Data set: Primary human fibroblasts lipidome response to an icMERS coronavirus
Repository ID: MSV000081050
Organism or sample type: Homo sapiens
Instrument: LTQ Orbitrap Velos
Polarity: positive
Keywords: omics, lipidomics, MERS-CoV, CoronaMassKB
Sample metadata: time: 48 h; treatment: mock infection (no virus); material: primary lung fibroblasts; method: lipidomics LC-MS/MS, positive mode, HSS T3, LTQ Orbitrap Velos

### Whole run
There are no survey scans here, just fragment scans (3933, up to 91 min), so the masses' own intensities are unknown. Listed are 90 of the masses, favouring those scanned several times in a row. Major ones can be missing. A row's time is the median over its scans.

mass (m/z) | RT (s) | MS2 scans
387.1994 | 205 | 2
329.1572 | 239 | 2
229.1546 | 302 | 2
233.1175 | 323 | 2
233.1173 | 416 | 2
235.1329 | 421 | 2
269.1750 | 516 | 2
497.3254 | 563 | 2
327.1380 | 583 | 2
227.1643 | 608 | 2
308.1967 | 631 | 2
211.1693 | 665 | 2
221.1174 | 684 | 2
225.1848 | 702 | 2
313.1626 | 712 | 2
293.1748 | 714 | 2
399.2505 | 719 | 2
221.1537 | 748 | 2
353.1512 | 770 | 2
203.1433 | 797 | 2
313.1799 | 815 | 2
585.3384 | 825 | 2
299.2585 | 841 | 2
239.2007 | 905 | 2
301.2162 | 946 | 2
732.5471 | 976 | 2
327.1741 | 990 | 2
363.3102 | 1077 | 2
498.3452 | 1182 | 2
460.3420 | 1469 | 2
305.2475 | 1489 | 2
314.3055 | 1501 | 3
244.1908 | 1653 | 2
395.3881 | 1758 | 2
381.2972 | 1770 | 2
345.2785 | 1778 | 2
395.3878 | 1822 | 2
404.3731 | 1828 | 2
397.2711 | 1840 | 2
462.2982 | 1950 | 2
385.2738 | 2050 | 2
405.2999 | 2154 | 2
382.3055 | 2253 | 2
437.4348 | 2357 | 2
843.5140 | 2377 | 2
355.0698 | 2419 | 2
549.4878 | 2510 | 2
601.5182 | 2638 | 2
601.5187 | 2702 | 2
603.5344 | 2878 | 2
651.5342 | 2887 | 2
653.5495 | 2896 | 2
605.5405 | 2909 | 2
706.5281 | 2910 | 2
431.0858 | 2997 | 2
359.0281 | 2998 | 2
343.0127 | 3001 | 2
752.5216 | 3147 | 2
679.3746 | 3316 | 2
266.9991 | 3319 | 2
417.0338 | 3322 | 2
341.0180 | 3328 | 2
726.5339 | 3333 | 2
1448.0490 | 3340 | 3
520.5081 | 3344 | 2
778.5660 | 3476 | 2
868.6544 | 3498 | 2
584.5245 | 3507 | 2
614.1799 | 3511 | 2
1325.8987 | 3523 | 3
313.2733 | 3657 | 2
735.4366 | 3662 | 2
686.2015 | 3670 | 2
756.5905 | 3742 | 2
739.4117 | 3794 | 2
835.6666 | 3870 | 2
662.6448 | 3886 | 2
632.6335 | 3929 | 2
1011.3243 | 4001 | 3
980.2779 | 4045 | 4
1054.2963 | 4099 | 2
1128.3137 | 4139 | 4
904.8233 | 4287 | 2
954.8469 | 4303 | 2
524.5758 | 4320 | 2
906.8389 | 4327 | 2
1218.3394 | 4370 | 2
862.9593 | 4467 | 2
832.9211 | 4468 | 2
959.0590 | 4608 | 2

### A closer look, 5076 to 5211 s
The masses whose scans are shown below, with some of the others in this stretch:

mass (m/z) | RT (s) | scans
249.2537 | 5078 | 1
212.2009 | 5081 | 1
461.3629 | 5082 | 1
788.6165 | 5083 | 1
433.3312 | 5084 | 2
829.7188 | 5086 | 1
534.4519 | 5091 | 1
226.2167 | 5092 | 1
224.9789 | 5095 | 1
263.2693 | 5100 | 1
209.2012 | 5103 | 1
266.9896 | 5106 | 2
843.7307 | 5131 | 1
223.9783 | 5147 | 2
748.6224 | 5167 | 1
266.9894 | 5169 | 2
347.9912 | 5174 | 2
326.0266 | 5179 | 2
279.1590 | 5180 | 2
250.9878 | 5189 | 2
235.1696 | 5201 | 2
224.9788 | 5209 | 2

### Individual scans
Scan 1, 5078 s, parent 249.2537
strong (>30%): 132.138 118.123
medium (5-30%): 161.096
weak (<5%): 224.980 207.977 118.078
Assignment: By mass alone: 132.138 C7H18NO+, 118.123 C6H16NO+.

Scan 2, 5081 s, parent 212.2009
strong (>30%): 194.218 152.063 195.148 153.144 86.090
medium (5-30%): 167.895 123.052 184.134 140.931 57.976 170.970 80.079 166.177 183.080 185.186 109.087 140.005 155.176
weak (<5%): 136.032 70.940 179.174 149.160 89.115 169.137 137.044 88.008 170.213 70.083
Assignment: Best ion formula, uncertain: C13H26NO+. Much of the strong signal is not assigned to this ion.

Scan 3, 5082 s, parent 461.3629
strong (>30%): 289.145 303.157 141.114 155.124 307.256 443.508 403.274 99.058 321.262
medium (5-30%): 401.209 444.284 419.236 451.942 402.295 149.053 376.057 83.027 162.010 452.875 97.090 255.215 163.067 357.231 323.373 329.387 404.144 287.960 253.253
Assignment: The ion is C29H49O4+. A better scan would help confirm this. Much of the strong signal is not assigned to this ion.

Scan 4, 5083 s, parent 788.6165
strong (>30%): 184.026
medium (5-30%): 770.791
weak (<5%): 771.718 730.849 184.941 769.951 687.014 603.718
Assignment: Best ion formula, uncertain: C44H87NO8P+. A better scan would help confirm this. Much of the strong signal is not assigned to this ion.

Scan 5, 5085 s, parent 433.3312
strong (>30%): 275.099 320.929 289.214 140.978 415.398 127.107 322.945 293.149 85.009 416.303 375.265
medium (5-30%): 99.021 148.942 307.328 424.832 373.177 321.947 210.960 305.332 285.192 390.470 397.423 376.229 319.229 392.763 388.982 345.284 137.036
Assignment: Best ion formula, uncertain: C27H45O4+. A better scan would help confirm this. Much of the strong signal is not assigned to this ion.

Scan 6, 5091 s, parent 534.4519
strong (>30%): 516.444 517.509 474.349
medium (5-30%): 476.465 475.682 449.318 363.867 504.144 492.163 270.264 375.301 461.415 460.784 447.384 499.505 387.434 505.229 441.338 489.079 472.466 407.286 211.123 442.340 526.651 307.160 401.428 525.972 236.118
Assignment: Best ion formula, uncertain: C33H60NO4+.

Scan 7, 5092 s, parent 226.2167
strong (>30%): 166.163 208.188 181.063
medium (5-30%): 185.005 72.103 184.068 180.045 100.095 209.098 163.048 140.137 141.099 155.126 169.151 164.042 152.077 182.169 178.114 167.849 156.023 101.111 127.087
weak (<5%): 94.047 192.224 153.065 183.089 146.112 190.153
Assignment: Best ion formula, uncertain: C14H28NO+. This ion alone may not settle the call. Much of the strong signal is not assigned to this ion.

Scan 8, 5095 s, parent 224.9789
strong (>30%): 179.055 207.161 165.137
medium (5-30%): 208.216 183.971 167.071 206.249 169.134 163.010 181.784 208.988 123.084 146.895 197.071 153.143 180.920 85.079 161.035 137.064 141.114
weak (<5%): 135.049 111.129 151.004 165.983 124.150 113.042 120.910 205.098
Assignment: No annotation.

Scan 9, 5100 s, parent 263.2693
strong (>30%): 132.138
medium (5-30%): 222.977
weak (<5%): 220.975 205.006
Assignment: Best ion formula, uncertain: C14H35N2O2+. Estimated probability 0.81.
Annotated peaks:
132.138 = C7H18NO+

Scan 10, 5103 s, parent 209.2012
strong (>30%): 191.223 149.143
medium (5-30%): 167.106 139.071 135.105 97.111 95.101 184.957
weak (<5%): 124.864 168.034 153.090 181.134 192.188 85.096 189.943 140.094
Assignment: The ion is C13H25N2+. A better scan would help confirm this. Much of the strong signal is not assigned to this ion.

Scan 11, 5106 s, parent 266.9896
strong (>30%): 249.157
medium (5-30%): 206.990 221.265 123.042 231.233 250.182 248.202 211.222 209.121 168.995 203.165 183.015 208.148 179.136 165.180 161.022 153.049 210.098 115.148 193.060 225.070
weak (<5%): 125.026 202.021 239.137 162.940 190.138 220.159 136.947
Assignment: Reads as inorganic or metal-containing ion. A better scan would help confirm this. Estimated probability 0.78.

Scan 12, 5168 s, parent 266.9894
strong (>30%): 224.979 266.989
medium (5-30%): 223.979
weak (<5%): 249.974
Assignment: Reads as inorganic or metal-containing ion. Estimated probability 0.80.

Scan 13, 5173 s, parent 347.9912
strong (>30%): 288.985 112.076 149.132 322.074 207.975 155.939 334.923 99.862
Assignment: Reads as inorganic or metal-containing ion. Estimated probability 0.65.

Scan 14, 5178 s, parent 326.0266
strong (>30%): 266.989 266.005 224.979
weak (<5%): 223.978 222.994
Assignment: Mass differences fit C2H4O2 to 266.005. Tentative formulas, best first: C14H7F3NO5+ 0.35.

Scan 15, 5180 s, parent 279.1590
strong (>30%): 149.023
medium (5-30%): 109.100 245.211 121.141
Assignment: Likely formula C16H22O4 ([M+H]+, ion C16H23O4+). Estimated probability 0.89.
Annotated peaks:
149.023 = C8H5O3+

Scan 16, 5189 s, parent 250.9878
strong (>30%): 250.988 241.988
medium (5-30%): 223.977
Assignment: Reads as inorganic or metal-containing ion. Estimated probability 0.80.

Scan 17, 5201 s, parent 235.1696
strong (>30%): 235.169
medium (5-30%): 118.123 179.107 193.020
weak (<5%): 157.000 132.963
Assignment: Mass differences fit C4H8 to 179.107.

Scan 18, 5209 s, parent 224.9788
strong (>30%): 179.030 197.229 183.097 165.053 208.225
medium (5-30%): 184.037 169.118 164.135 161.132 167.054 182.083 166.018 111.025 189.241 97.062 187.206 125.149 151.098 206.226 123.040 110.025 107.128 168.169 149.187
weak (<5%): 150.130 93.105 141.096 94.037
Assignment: Unassigned.

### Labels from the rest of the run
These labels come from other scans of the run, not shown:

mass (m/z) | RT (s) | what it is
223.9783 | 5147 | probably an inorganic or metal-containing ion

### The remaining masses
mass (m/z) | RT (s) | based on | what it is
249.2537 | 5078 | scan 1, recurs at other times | unknown (perhaps background, or a peak's tail)
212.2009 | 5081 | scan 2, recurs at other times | tentatively C13H26NO+ (the spectrum may be mixed) (perhaps background, or a peak's tail)
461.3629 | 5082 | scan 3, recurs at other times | probably C29H49O4+ (the spectrum may be mixed) (perhaps background, or a peak's tail)
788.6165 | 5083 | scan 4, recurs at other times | tentatively C44H87NO8P+ (the spectrum may be mixed) (perhaps background, or a peak's tail)
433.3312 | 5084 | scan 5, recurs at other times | tentatively C27H45O4+ (the spectrum may be mixed) (perhaps background, or a peak's tail)
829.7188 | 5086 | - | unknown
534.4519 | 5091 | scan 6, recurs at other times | tentatively C33H60NO4+ (perhaps background, or a peak's tail)
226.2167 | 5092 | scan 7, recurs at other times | tentatively C14H28NO+ (the spectrum may be mixed) (perhaps background, or a peak's tail)
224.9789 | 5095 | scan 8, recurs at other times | unknown (perhaps background, or a peak's tail)
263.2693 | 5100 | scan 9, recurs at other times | tentatively C14H35N2O2+ (perhaps background, or a peak's tail)
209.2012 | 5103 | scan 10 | probably C13H25N2+ (the spectrum may be mixed)
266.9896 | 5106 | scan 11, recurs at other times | probably an inorganic or metal-containing ion (perhaps background, or a peak's tail)
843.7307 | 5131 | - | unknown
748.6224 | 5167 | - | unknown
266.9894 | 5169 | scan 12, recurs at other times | probably an inorganic or metal-containing ion (perhaps background, or a peak's tail)
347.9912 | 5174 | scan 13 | probably an inorganic or metal-containing ion
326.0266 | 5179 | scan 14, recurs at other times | unknown (perhaps background, or a peak's tail)
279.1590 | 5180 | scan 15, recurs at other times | probably C16H22O4 [M+H]+ (perhaps background, or a peak's tail)
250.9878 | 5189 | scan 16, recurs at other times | probably an inorganic or metal-containing ion (perhaps background, or a peak's tail)
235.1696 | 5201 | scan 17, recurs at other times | unknown (perhaps background, or a peak's tail)
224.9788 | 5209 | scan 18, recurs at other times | unknown (perhaps background, or a peak's tail)